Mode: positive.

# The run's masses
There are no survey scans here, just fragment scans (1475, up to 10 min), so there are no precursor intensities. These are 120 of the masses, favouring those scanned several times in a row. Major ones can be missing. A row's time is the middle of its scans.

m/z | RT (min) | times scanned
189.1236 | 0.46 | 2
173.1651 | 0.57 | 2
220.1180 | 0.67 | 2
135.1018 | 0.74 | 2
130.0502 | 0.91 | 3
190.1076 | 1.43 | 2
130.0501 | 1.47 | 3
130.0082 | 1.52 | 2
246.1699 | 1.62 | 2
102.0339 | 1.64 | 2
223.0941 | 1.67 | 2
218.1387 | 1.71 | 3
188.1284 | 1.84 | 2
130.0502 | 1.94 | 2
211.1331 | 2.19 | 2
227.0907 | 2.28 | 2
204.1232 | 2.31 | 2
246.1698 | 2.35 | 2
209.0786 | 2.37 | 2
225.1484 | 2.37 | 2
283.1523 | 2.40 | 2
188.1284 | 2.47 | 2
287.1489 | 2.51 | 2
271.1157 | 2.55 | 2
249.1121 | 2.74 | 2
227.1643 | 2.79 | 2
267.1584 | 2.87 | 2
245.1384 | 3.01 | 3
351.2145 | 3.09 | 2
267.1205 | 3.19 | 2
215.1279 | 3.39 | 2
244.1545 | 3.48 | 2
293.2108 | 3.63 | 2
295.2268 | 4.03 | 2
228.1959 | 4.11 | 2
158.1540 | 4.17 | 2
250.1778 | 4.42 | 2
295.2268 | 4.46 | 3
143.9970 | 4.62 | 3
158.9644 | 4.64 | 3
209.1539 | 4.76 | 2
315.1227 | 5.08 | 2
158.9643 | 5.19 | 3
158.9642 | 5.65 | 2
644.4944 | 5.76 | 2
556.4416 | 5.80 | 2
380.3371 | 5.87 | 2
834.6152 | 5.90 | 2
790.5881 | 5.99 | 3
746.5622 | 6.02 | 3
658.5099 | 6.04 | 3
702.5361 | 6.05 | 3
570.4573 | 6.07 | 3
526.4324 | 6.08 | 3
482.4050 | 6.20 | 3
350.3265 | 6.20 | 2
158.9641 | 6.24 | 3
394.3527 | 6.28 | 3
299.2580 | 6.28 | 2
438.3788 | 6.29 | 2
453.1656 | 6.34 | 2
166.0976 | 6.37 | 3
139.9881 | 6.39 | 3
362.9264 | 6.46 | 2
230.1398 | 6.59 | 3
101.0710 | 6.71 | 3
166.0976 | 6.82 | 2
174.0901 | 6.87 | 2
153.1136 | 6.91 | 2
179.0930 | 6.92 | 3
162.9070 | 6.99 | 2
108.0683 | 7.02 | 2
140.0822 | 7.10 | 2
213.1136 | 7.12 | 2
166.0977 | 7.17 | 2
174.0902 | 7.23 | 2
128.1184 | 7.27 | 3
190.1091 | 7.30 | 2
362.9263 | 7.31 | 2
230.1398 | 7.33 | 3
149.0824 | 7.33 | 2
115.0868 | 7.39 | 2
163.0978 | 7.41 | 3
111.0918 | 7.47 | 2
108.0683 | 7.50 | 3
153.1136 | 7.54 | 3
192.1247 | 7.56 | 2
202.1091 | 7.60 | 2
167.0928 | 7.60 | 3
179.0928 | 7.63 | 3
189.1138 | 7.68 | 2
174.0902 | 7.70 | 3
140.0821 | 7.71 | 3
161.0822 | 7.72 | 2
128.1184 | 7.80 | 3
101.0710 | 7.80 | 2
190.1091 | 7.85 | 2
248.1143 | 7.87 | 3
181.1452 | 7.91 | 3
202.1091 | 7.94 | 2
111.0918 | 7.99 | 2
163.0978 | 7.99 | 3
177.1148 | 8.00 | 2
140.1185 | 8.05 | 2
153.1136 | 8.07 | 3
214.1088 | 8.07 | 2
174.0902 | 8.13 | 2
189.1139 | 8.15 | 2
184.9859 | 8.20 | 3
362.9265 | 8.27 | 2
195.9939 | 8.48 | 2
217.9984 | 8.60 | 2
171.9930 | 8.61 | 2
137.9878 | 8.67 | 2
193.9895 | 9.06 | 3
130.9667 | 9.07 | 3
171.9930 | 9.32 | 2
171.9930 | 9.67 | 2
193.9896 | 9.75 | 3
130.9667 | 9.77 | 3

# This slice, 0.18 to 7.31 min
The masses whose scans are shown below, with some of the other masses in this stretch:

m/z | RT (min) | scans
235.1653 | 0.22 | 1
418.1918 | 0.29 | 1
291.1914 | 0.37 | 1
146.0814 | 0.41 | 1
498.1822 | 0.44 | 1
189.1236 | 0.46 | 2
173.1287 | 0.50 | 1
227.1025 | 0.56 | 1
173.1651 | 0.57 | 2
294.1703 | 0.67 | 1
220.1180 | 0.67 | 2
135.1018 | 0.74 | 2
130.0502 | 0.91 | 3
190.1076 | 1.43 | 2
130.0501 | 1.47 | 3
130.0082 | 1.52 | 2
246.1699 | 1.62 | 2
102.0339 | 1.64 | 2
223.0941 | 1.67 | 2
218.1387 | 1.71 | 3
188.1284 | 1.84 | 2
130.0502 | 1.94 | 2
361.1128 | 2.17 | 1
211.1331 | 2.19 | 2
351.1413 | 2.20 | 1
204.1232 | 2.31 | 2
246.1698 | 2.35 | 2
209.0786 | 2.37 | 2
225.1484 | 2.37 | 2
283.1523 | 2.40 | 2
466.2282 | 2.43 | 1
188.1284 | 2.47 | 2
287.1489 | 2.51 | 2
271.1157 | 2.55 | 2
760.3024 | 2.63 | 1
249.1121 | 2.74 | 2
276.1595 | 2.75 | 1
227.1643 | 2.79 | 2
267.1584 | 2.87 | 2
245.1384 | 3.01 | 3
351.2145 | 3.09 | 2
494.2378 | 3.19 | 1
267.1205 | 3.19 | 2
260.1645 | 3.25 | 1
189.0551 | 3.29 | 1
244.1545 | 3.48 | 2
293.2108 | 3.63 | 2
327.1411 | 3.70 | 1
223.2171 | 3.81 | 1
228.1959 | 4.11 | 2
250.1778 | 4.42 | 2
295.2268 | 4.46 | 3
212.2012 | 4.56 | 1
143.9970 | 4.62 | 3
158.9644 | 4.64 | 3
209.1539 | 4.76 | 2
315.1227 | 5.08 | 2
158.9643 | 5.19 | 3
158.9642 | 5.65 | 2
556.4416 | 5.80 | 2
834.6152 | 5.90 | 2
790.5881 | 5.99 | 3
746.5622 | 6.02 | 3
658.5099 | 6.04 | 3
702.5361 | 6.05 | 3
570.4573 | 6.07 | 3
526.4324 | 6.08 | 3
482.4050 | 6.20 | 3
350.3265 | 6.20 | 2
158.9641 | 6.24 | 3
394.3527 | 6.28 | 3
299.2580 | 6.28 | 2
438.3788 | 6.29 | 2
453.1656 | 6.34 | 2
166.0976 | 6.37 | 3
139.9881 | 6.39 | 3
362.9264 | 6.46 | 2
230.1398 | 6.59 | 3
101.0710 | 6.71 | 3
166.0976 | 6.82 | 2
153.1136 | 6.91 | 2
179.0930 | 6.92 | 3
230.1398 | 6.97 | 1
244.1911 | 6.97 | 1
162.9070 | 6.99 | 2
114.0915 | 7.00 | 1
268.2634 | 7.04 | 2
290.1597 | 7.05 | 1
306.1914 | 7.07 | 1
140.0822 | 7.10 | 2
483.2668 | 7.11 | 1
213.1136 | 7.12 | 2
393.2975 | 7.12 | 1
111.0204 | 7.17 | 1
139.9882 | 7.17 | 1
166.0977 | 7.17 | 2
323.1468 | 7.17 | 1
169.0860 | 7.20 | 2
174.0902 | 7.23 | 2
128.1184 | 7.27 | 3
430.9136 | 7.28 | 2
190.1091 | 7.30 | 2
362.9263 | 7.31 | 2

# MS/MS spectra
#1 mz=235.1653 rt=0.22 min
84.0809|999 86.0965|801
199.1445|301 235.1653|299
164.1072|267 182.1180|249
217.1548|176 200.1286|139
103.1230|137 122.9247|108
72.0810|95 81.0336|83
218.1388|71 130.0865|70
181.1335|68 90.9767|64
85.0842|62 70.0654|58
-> Composition C10H23N2O4+; not identified further.
Peak formulas, by exact mass: m/z 70.0654 C4H8N+; m/z 72.0810 C4H10N+; m/z 81.0336 C5H5O+; m/z 84.0809 C5H10N+; m/z 86.0965 C5H12N+; m/z 103.1230 C5H15N2+; m/z 130.0865 C6H12NO2+; m/z 164.1072 C10H14NO+; m/z 181.1335 C10H17N2O+ (loss of 3 H2O); m/z 182.1180 C10H16NO2+ (loss of 2 H2O + NH3); m/z 199.1445 C10H19N2O2+ (loss of 2 H2O); m/z 200.1286 C10H18NO3+ (loss of H2O + NH3); m/z 217.1548 C10H21N2O3+ (loss of H2O); m/z 218.1388 C10H20NO4+ (loss of NH3); m/z 235.1653 precursor

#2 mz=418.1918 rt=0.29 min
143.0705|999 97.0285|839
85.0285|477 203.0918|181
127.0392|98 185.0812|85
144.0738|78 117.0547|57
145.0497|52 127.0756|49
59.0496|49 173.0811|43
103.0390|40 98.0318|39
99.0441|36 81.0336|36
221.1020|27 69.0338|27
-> Level 3: related to the [M+NH4]+ ion of Palatinose, OCC1OC(OCC2OC(O)(CO)C(O)C2O)C(O)C(O)C1O, with +C3H6O (+58.0419 Da). (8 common, 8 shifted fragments) So [M+NH4]+ of C15H28O12. The scaffold is a hypothesis.
Peak formulas, by exact mass: m/z 69.0338 C4H5O+; m/z 81.0336 C5H5O+; m/z 85.0285 C4H5O2+; m/z 97.0285 C5H5O2+; m/z 99.0441 C5H7O2+; m/z 103.0390 C4H7O3+; m/z 127.0392 C6H7O3+; m/z 127.0756 C7H11O2+; m/z 143.0705 C7H11O3+; m/z 145.0497 C6H9O4+; m/z 173.0811 C8H13O4+; m/z 185.0812 C9H13O4+; m/z 203.0918 C9H15O5+; m/z 221.1020 C9H17O6+

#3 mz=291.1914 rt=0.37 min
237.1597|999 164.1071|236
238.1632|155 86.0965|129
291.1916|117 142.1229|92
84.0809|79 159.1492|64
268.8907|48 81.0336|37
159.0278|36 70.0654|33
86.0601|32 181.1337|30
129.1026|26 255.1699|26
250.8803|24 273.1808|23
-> Ion formula probably C13H27N2O5+.
Peak formulas, by exact mass: m/z 84.0809 C5H10N+; m/z 86.0965 C5H12N+; m/z 142.1229 C8H16NO+; m/z 159.1492 C8H19N2O+; m/z 164.1071 C10H14NO+; m/z 237.1597 C13H21N2O2+ (loss of 3 H2O); m/z 291.1916 precursor
Chance of each structure for C13H26N2O5 [M+H]+: CCC(=O)NCCCCCNCC(=O)C(O)C(O)CO (in silico), p=13%; other, p=87%

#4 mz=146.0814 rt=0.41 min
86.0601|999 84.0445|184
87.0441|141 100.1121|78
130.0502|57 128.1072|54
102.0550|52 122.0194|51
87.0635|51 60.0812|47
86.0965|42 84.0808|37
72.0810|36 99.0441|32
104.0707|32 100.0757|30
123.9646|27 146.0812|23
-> Likely 4-acetamidobutanoate, CC(=O)NCCCC(=O)O (C6H11NO3, [M+H]+). Class: Carboxylic acids and derivatives.
Peak formulas, by exact mass: m/z 60.0812 C3H10N+ (loss of C3H2O3); m/z 84.0445 C4H6NO+ (loss of C2H6O2); m/z 86.0601 C4H8NO+ from *CCNC(C)=O; m/z 87.0441 C4H7O2+ from *CCCC(=O)O; m/z 102.0550 C4H8NO2+ (loss of C2H4O); m/z 130.0502 C5H8NO3+ (loss of CH4); m/z 146.0812 precursor
Chance of each structure for C6H11NO3 [M+H]+: 4-acetamidobutanoate, CC(=O)NCCCC(=O)O, p=80%; other, p=20%

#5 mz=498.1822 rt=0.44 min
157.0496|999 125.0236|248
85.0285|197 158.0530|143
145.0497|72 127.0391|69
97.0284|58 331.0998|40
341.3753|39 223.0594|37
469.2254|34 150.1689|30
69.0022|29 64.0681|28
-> Likely formula C19H28O14 ([M+NH4]+, ion C19H32NO14+).
Peak formulas, by exact mass: m/z 85.0285 C4H5O2+; m/z 97.0284 C5H5O2+; m/z 125.0236 C6H5O3+; m/z 127.0391 C6H7O3+; m/z 145.0497 C6H9O4+; m/z 157.0496 C7H9O4+
Chance of each structure for C19H28O14 [M+NH4]+: COc1cc(OC2OC(COC3OC(CO)C(O)C(O)C3O)C(O)C(O)C2O)cc(O)c1O (in silico), p=9%; COc1c(O)cc(OC2OC(COC3OC(CO)C(O)C(O)C3O)C(O)C(O)C2O)cc1O (in silico), p=4%; other, p=87%

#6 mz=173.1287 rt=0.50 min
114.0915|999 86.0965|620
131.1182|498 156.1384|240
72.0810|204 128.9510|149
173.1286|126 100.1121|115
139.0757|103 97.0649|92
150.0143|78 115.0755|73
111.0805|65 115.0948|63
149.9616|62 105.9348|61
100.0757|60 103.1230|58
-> Composition C8H17N2O2+; not identified further. Class: Carboxylic acids and derivatives. Possibly formed in the source.
Peak formulas, by exact mass: m/z 72.0810 C4H10N+; m/z 86.0965 C5H12N+ (loss of C3H5NO2); m/z 97.0649 C6H9O+ (loss of C2H8N2O); m/z 100.0757 C5H10NO+ (loss of C3H7NO); m/z 100.1121 C6H14N+ (loss of C2H3NO2); m/z 103.1230 C5H15N2+ (loss of C3H2O2); m/z 111.0805 C7H11O+ (loss of CH6N2O); m/z 114.0915 C6H12NO+ (loss of C2H5NO); m/z 115.0755 C6H11O2+ (loss of C2H6N2); m/z 131.1182 C6H15N2O+ (loss of C2H2O); m/z 173.1286 precursor

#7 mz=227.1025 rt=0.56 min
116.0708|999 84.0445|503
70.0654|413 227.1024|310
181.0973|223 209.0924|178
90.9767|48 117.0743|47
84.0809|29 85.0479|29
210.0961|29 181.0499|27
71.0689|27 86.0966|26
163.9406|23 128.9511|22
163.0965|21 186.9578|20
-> Level 2: PyroGlu-Pro | C10H14N2O4 | [M+H]+ | O=C1CCC(C(=O)N2CCCC2C(=O)O)N1.
Peak formulas, by exact mass: m/z 70.0654 C4H8N+ pyrrolinium (proline/pyrrolidine immonium); m/z 84.0445 C4H6NO+ from *C1CCC(=O)N1; m/z 84.0809 C5H10N+; m/z 86.0966 C5H12N+; m/z 116.0708 C5H10NO2+; m/z 181.0973 C9H13N2O2+ (loss of CH2O2); m/z 209.0924 C10H13N2O3+ (loss of H2O); m/z 227.1024 precursor

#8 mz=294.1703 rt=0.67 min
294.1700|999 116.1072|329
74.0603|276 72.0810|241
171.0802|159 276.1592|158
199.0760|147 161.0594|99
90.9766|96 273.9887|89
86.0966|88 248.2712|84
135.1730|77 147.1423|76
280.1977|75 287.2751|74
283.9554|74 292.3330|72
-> Ion formula probably C16H24NO4+.
Peak formulas, by exact mass: m/z 72.0810 C4H10N+; m/z 74.0603 C3H8NO+; m/z 86.0966 C5H12N+; m/z 116.1072 C6H14NO+; m/z 161.0594 C10H9O2+; m/z 199.0760 C13H11O2+; m/z 276.1592 C16H22NO3+ (loss of H2O); m/z 294.1700 precursor

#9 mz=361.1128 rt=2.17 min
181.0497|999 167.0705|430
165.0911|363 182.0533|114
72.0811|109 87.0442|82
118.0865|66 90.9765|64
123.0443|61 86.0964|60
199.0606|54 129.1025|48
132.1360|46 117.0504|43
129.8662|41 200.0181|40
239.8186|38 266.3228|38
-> Likely formula C15H20O10 ([M+H]+, ion C15H21O10+).
Peak formulas, by exact mass: m/z 87.0442 C4H7O2+; m/z 123.0443 C7H7O2+; m/z 165.0911 C10H13O2+; m/z 167.0705 C9H11O3+; m/z 181.0497 C9H9O4+; m/z 199.0606 C9H11O5+
Chance of each structure for C15H20O10 [M+H]+: COc1cc(C(=O)OCC2OC(O)C(O)C(O)C2O)cc(OC)c1O, p=29%; other, p=71%

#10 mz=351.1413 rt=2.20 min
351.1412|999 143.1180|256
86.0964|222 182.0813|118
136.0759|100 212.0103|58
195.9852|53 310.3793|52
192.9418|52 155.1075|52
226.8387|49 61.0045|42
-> Ranked ion formulas (unconfirmed): C14H19N6O5+ 0.63. Top candidate: [M+H]+ of C14H18N6O5. If C14H19N6O5+: fragments: 182.0813 C9H12NO3+, 155.1075 C9H15O2+, 143.1180 C7H15N2O+, 136.0759 C8H10NO+, 86.0964 C5H12N+.

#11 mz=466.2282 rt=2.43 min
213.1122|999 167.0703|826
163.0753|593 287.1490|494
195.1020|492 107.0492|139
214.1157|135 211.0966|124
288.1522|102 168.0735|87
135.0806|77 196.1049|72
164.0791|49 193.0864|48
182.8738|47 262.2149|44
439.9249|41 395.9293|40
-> Likely formula C20H32O11 ([M+NH4]+, ion C20H36NO11+).
Peak formulas, by exact mass: m/z 107.0492 C7H7O+; m/z 135.0806 C9H11O+; m/z 163.0753 C10H11O2+; m/z 167.0703 C9H11O3+; m/z 193.0864 C11H13O3+; m/z 195.1020 C11H15O3+; m/z 211.0966 C11H15O4+; m/z 213.1122 C11H17O4+; m/z 287.1490 C14H23O6+
Chance of each structure for C20H32O11 [M+NH4]+: COc1cc(CCCO)cc(OC)c1OC(CO)COC1OC(CO)C(O)C(O)C1O (in silico), p=14%; COc1cc(OC(CO)COC2OC(CO)C(O)C(O)C2O)c(OC)cc1CCCO, p=6%; other, p=80%

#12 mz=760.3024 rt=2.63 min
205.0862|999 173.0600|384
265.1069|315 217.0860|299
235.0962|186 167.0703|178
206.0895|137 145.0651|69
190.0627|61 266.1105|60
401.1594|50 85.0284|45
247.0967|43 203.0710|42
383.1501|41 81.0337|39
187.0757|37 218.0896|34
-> [M+NH4]+, C34H46O18, COc1cc(C2OCC3C(c4cc(OC)c(OC5OC(CO)C(O)C(O)C5O)c(OC)c4)OCC23)cc(OC)c1OC1OC(CO)C(O)C(O)C1O, Eleutheroside E [level 2] Stereochemistry is not determined. Belongs to Lignans, neolignans and related compounds / Lignan glycosides.
Peak formulas, by exact mass: m/z 167.0703 C9H11O3+; m/z 173.0600 C11H9O2+; m/z 203.0710 C12H11O3+; m/z 205.0862 C12H13O3+; m/z 217.0860 C13H13O3+; m/z 235.0962 C13H15O4+; m/z 247.0967 C14H15O4+; m/z 265.1069 C14H17O5+; m/z 383.1501 C22H23O6+; m/z 401.1594 C22H25O7+

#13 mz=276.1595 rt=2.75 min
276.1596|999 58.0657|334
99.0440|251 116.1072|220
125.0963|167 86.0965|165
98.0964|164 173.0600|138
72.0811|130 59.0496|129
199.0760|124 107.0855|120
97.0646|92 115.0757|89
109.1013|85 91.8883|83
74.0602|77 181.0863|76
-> Likely formula C16H21NO3 ([M+H]+, ion C16H22NO3+).
Peak formulas, by exact mass: m/z 58.0657 C3H8N+; m/z 59.0496 C3H7O+; m/z 72.0811 C4H10N+; m/z 74.0602 C3H8NO+; m/z 86.0965 C5H12N+; m/z 97.0646 C6H9O+; m/z 98.0964 C6H12N+; m/z 99.0440 C5H7O2+; m/z 107.0855 C8H11+; m/z 109.1013 C8H13+; m/z 115.0757 C6H11O2+; m/z 116.1072 C6H14NO+; m/z 125.0963 C8H13O+; m/z 173.0600 C11H9O2+; m/z 181.0863 C10H13O3+ (loss of C6H9N); m/z 199.0760 C13H11O2+; m/z 276.1596 precursor
Chance of each structure for C16H21NO3 [M+H]+: 4-Hydroxypropranolol, CC(C)NCC(O)COc1ccc(O)c2ccccc12, p=49%; 5-[2-hydroxy-3-(propan-2-ylamino)propoxy]naphthalen-1-ol, CC(C)NCC(O)COc1cccc2c(O)cccc12, p=5%; 7-Hydroxy Propranolol, CC(C)NCC(O)COc1cccc2ccc(O)cc12, p=4%; other, p=42%

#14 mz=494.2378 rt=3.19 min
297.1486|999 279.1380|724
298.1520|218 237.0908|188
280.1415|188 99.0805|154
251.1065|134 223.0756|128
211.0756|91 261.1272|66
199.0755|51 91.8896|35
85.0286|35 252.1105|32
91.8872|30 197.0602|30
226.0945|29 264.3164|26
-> Likely formula C25H32O9 ([M+NH4]+, ion C25H36NO9+).
Peak formulas, by exact mass: m/z 99.0805 C6H11O+; m/z 199.0755 C13H11O2+; m/z 211.0756 C14H11O2+; m/z 223.0756 C15H11O2+; m/z 237.0908 C16H13O2+; m/z 251.1065 C17H15O2+; m/z 261.1272 C19H17O+; m/z 297.1486 C19H21O3+

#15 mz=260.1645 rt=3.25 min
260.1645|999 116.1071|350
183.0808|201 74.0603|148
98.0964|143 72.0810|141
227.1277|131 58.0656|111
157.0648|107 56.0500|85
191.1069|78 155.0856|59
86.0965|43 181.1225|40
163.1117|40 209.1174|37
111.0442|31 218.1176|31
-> Likely formula C16H21NO2 ([M+H]+, ion C16H22NO2+). Class: Naphthalenes.
Peak formulas, by exact mass: m/z 56.0500 C3H6N+; m/z 58.0656 C3H8N+; m/z 72.0810 C4H10N+; m/z 74.0603 C3H8NO+; m/z 86.0965 C5H12N+; m/z 98.0964 C6H12N+; m/z 111.0442 C6H7O2+; m/z 116.1071 C6H14NO+; m/z 155.0856 C12H11+; m/z 157.0648 C11H9O+; m/z 163.1117 C11H15O+ (loss of C5H7NO); m/z 181.1225 C11H17O2+ (loss of C5H5N); m/z 183.0808 C13H11O+; m/z 191.1069 C12H15O2+ (loss of C4H7N); m/z 218.1176 C13H16NO2+ (loss of C3H6); m/z 260.1645 precursor

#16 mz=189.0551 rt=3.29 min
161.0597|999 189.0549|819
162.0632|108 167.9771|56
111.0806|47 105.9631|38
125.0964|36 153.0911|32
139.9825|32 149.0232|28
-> Composition C11H9O3+; not identified further. This scan alone may not settle the call.
Peak formulas, by exact mass: m/z 161.0597 C10H9O2+ (loss of CO); m/z 189.0549 precursor
Chance of each structure for C11H8O3 [M+H]+: 4-Methoxy-1,2-naphthoquinone, COC1=CC(=O)C(=O)c2ccccc21, p=17%; 2-Methoxy-1,4-naphthoquinone, COC1=CC(=O)c2ccccc2C1=O, p=10%; other, p=73%

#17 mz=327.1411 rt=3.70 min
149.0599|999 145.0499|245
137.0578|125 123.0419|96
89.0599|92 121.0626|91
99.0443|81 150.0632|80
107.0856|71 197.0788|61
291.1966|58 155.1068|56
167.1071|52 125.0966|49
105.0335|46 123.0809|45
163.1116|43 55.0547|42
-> Ion formula probably C14H24NaO7+. This scan alone may not settle the call.
Peak formulas, by exact mass: m/z 55.0547 C4H7+; m/z 89.0599 C4H9O2+; m/z 99.0443 C5H7O2+; m/z 105.0335 C7H5O+; m/z 107.0856 C8H11+; m/z 121.0626 C6H10NaO+; m/z 123.0419 C5H8NaO2+; m/z 123.0809 C8H11O+; m/z 125.0966 C8H13O+; m/z 137.0578 C6H10NaO2+; m/z 145.0499 C6H9O4+; m/z 149.0599 C9H9O2+; m/z 155.1068 C9H15O2+; m/z 163.1116 C11H15O+; m/z 167.1071 C10H15O2+; m/z 197.0788 C8H14NaO4+

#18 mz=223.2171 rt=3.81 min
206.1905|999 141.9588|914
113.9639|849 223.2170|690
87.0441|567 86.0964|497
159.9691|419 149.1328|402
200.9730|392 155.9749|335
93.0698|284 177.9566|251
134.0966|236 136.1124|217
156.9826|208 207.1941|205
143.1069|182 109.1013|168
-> Ion formula probably C14H27N2+. Much of the strong signal is not assigned to this ion.

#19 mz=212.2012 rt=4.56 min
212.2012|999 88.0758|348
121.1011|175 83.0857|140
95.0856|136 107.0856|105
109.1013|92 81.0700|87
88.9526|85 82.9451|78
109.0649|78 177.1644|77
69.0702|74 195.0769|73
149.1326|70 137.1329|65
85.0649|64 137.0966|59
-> Likely formula C13H25NO ([M+H]+, ion C13H26NO+).
Peak formulas, by exact mass: m/z 69.0702 C5H9+; m/z 81.0700 C6H9+; m/z 83.0857 C6H11+; m/z 85.0649 C5H9O+; m/z 88.0758 C4H10NO+; m/z 95.0856 C7H11+; m/z 107.0856 C8H11+; m/z 109.0649 C7H9O+; m/z 109.1013 C8H13+; m/z 137.1329 C10H17+ (loss of C3H9NO); m/z 149.1326 C11H17+; m/z 177.1644 C13H21+ (loss of H2O + NH3); m/z 212.2012 precursor

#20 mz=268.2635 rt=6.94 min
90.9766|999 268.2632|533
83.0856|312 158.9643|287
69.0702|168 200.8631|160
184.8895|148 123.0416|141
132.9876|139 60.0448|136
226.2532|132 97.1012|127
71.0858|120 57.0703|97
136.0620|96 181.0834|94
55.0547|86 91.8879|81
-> Ion formula probably C17H34NO+. Much of the strong signal is not assigned to this ion.

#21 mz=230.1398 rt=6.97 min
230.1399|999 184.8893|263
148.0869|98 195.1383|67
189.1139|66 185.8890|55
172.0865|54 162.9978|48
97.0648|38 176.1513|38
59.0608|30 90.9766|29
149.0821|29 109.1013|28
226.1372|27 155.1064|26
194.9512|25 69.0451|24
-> Ion formula probably C12H16N5+. The call may need more than this one scan.

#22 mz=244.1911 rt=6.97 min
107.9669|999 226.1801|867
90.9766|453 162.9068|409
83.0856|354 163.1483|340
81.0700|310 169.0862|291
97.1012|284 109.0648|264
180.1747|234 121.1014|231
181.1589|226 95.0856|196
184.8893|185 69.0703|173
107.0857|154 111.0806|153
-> Likely formula C13H25NO3 ([M+H]+, ion C13H26NO3+). Class: Fatty Acyls.
Peak formulas, by exact mass: m/z 69.0703 C5H9+; m/z 81.0700 C6H9+; m/z 83.0856 C6H11+; m/z 95.0856 C7H11+; m/z 97.1012 C7H13+; m/z 107.0857 C8H11+; m/z 109.0648 C7H9O+; m/z 111.0806 C7H11O+; m/z 121.1014 C9H13+; m/z 163.1483 C12H19+; m/z 180.1747 C12H22N+ (loss of CH2O2 + H2O); m/z 181.1589 C12H21O+ (loss of CH5NO2); m/z 226.1801 C13H24NO2+ (loss of H2O)
Chance of each structure for C13H25NO3 [M+H]+: 13-amino-13-oxotridecanoic acid, NC(=O)CCCCCCCCCCCC(=O)O (in silico), p=13%; N-Undecanoylglycine, CCCCCCCCCCC(=O)NCC(=O)O, p=5%; other, p=82%

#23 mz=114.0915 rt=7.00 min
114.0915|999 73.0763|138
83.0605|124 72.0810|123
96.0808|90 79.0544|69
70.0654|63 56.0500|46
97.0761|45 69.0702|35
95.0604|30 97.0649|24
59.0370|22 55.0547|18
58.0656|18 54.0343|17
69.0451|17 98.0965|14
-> Likely formula C6H11NO ([M+H]+, ion C6H12NO+).
Peak formulas, by exact mass: m/z 54.0343 C3H4N+ (loss of C3H8O); m/z 55.0547 C4H7+ (loss of C2H5NO); m/z 56.0500 C3H6N+ (loss of C3H6O); m/z 58.0656 C3H8N+ (loss of C3H4O); m/z 69.0702 C5H9+ (loss of CH3NO); m/z 70.0654 C4H8N+ (loss of C2H4O); m/z 72.0810 C4H10N+ (loss of C2H2O); m/z 79.0544 C6H7+ (loss of H2O + NH3); m/z 96.0808 C6H10N+ (loss of H2O); m/z 97.0649 C6H9O+ (loss of NH3); m/z 114.0915 precursor

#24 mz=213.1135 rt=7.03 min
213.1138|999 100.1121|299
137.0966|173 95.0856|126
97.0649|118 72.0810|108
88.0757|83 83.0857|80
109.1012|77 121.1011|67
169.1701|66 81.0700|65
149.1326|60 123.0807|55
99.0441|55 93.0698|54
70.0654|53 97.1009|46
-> Low-mass fragments fit 149.1326 C11H17+, 137.0966 C9H13O+, 123.0807 C8H11O+, 121.1011 C9H13+, 109.1012 C8H13+, 100.1121 C6H14N+, 99.0441 C5H7O2+, 97.1009 C7H13+, 97.0649 C6H9O+, 95.0856 C7H11+, 93.0698 C7H9+, 83.0857 C6H11+, 81.0700 C6H9+, 72.0810 C4H10N+.

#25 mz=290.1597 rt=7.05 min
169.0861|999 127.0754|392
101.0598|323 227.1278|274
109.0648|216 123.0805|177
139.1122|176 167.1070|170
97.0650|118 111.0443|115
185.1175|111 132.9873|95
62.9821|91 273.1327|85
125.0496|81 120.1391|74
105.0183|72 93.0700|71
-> Likely formula C13H20O6 ([M+NH4]+, ion C13H24NO6+).
Peak formulas, by exact mass: m/z 93.0700 C7H9+; m/z 97.0650 C6H9O+; m/z 101.0598 C5H9O2+; m/z 105.0183 C3H5O4+; m/z 109.0648 C7H9O+; m/z 111.0443 C6H7O2+; m/z 123.0805 C8H11O+; m/z 127.0754 C7H11O2+; m/z 139.1122 C9H15O+; m/z 167.1070 C10H15O2+; m/z 169.0861 C9H13O3+; m/z 185.1175 C10H17O3+; m/z 227.1278 C12H19O4+ (loss of CH5NO2); m/z 273.1327 C13H21O6+ (loss of NH3)
Chance of each structure for C13H20O6 [M+NH4]+: 6,8-dioxotridecanedioic acid, O=C(O)CCCCC(=O)CC(=O)CCCCC(=O)O, p=5%; CCC1CC(=O)OC(C)CC(=O)OC(C)CC(=O)O1, p=3%; CC(C)(CC(=O)CC(=O)CC(C)(C)C(=O)O)C(=O)O (in silico), p=3%; other, p=89%

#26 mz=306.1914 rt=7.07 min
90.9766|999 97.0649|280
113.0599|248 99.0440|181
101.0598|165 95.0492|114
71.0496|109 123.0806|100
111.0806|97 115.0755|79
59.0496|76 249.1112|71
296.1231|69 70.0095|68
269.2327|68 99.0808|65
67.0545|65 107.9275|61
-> Ion formula probably C14H28NO6+. The call may need more than this one scan.
Peak formulas, by exact mass: m/z 59.0496 C3H7O+; m/z 67.0545 C5H7+; m/z 71.0496 C4H7O+; m/z 95.0492 C6H7O+; m/z 97.0649 C6H9O+; m/z 99.0440 C5H7O2+; m/z 99.0808 C6H11O+; m/z 101.0598 C5H9O2+; m/z 111.0806 C7H11O+; m/z 113.0599 C6H9O2+; m/z 115.0755 C6H11O2+; m/z 123.0806 C8H11O+

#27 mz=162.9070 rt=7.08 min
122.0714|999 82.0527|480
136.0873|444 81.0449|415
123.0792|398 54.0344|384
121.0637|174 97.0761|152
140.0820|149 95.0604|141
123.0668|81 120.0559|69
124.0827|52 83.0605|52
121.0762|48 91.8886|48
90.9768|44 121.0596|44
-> Unassigned.

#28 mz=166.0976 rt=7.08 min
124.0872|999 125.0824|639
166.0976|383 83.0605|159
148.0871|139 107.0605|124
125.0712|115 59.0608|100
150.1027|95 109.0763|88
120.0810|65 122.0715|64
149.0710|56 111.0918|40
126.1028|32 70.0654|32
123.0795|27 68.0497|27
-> Likely formula C8H11N3O ([M+H]+, ion C8H12N3O+).
Peak formulas, by exact mass: m/z 59.0608 C2H7N2+; m/z 83.0605 C4H7N2+ (loss of C4H5NO); m/z 107.0605 C6H7N2+ (loss of C2H5NO); m/z 109.0763 C6H9N2+ (loss of C2H3NO); m/z 111.0918 C6H11N2+ (loss of C2HNO); m/z 122.0715 C6H8N3+ (loss of C2H4O); m/z 124.0872 C6H10N3+ (loss of C2H2O); m/z 125.0712 C6H9N2O+ (loss of C2H3N); m/z 148.0871 C8H10N3+ (loss of H2O); m/z 149.0710 C8H9N2O+ (loss of NH3); m/z 166.0976 precursor
Chance of each structure for C8H11N3O [M+H]+: N-(2,5-dimethylpyrimidin-4-yl)acetamide, CC(=O)Nc1nc(C)ncc1C (in silico), p=9%; CC(=O)Nc1cnc(C)nc1C (in silico), p=4%; CC(=O)Nc1nc(C)cnc1C (in silico), p=4%; other, p=83%

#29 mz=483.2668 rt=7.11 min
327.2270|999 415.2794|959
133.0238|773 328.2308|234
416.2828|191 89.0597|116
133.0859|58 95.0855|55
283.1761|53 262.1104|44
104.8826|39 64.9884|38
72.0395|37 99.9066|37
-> Low-mass fragments fit 133.0859 C6H13O3+, 95.0855 C7H11+, 89.0597 C4H9O2+.

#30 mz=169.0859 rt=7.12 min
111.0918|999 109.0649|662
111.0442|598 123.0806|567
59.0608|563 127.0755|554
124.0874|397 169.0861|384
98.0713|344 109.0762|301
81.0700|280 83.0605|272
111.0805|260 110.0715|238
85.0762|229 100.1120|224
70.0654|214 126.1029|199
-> Mass differences fit C2H2O to 127.0755, CH2O2 to 123.0806, C2H4O2 to 109.0649. Low-mass fragments fit 127.0755 C7H11O2+, 124.0874 C6H10N3+, 123.0806 C8H11O+, 111.0918 C6H11N2+, 111.0805 C7H11O+, 111.0442 C6H7O2+, 110.0715 C5H8N3+, 109.0762 C6H9N2+, 109.0649 C7H9O+, 98.0713 C4H8N3+, 81.0700 C6H9+, 59.0608 C2H7N2+.

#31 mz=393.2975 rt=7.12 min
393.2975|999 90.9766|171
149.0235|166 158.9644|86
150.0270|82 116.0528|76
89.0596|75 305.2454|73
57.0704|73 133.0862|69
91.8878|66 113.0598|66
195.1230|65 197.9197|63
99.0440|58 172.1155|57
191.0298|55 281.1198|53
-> Ion formula probably C22H42NaO4+. The call may need more than this one scan.

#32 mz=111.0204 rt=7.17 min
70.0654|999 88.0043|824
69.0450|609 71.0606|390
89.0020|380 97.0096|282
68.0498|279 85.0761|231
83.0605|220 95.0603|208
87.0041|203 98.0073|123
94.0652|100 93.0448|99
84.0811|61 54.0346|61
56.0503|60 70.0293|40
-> No confident match or formula.

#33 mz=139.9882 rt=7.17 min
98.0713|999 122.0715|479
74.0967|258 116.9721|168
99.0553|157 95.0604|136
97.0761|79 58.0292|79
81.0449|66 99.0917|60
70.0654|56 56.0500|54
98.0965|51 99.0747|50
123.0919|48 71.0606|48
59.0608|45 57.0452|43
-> No annotation.

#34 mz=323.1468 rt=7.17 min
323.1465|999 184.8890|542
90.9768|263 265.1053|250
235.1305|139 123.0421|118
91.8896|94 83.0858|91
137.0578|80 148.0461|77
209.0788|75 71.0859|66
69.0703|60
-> Ion formula probably C15H24NaO6+.

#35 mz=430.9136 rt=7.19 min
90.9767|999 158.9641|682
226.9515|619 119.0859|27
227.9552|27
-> Reads as salt cluster ion.

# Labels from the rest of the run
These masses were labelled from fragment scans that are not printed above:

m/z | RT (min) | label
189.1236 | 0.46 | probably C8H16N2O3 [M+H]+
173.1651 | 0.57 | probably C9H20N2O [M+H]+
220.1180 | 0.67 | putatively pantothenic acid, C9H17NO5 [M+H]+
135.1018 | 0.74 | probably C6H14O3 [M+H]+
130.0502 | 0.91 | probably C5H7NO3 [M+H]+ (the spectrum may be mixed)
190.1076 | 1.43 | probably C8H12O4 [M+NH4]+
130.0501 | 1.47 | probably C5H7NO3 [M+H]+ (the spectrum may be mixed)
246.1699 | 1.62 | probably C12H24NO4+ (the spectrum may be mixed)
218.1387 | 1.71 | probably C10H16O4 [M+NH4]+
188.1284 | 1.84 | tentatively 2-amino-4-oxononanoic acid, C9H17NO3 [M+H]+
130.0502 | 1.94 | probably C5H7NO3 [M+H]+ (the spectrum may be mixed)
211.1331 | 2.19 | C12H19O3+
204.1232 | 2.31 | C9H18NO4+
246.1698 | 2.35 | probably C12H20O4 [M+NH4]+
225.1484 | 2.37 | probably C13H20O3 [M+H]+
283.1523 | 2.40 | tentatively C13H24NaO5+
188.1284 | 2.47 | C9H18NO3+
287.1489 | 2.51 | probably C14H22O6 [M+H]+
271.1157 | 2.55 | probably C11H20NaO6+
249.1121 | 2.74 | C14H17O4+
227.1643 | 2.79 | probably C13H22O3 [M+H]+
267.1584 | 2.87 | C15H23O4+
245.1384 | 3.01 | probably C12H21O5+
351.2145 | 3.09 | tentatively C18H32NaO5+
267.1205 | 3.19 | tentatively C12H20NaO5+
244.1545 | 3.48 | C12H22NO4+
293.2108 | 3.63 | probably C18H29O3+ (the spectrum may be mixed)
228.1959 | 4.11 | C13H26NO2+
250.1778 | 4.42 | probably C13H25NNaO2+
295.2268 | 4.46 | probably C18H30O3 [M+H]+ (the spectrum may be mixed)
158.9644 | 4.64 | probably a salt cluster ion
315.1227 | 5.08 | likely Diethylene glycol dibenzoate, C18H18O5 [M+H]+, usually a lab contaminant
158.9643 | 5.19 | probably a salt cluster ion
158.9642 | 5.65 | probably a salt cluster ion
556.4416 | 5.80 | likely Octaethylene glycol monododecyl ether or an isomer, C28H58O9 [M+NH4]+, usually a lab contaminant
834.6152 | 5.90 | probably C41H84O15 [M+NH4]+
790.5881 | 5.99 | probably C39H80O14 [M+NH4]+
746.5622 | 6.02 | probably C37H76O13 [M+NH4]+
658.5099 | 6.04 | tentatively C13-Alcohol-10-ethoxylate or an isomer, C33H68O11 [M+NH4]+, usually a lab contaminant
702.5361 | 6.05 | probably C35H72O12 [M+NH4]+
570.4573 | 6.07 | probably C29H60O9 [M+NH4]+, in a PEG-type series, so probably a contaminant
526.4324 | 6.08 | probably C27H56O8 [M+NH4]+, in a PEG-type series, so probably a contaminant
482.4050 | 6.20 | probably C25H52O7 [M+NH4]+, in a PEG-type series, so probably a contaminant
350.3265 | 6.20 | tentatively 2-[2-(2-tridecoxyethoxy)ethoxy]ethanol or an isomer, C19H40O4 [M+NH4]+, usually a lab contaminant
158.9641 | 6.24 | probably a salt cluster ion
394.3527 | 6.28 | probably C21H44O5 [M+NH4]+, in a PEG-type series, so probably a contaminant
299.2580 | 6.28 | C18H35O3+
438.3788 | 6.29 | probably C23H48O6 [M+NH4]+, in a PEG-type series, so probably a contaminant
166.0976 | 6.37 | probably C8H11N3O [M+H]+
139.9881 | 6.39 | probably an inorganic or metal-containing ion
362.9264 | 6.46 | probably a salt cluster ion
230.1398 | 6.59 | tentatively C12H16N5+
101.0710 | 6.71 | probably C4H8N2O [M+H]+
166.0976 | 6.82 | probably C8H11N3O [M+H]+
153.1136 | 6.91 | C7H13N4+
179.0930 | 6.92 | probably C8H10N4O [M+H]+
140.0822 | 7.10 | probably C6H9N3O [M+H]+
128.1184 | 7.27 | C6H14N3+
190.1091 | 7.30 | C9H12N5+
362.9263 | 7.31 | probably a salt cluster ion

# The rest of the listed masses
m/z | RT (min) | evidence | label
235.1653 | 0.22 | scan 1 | C10H23N2O4+
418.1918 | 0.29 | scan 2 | probably C15H28O12 [M+NH4]+
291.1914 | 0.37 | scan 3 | tentatively C13H27N2O5+
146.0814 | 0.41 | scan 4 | likely 4-acetamidobutanoate, C6H11NO3 [M+H]+
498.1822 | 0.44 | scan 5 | probably C19H28O14 [M+NH4]+
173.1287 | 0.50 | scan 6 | C8H17N2O2+
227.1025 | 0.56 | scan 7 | putatively PyroGlu-Pro, C10H14N2O4 [M+H]+
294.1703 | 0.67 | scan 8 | tentatively C16H24NO4+
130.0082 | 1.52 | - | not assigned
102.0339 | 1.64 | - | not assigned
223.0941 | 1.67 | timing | probably [M+Na]+ of the molecule that gives 218.1387 (C10H16O4)
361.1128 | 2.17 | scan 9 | probably C15H20O10 [M+H]+
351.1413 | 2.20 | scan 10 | not assigned
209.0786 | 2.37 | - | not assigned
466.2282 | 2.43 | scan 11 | probably C20H32O11 [M+NH4]+
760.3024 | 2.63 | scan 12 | putatively Eleutheroside E or an isomer, C34H46O18 [M+NH4]+
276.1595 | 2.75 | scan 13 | probably C16H21NO3 [M+H]+
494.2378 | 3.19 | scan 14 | probably C25H32O9 [M+NH4]+
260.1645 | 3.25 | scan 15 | probably C16H21NO2 [M+H]+
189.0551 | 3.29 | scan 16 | probably C11H9O3+
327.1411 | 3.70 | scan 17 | tentatively C14H24NaO7+
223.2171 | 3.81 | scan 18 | tentatively C14H27N2+ (the spectrum may be mixed)
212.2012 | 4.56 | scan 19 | probably C13H25NO [M+H]+
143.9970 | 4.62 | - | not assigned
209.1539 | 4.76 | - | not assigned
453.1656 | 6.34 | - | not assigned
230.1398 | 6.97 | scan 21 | tentatively C12H16N5+
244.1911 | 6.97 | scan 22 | probably C13H25NO3 [M+H]+
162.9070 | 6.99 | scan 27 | not assigned
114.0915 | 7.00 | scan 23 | probably C6H11NO [M+H]+
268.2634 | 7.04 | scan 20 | tentatively C17H34NO+ (the spectrum may be mixed)
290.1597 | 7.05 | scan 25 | probably C13H20O6 [M+NH4]+
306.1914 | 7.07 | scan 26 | tentatively C14H28NO6+
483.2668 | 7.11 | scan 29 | not assigned
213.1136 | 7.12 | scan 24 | not assigned
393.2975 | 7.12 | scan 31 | tentatively C22H42NaO4+
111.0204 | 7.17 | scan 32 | not assigned
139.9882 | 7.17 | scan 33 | not assigned
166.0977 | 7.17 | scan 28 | probably C8H11N3O [M+H]+
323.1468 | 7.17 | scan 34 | tentatively C15H24NaO6+
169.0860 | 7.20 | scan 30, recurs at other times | not assigned (perhaps background, or a peak's tail)
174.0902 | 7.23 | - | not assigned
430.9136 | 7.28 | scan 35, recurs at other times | probably a salt cluster ion (perhaps background, or a peak's tail)

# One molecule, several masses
- At 1.71 min, 2 masses probably come from one molecule, C10H16O4: 218.1387 [M+NH4]+ and 223.0941 [M+Na]+.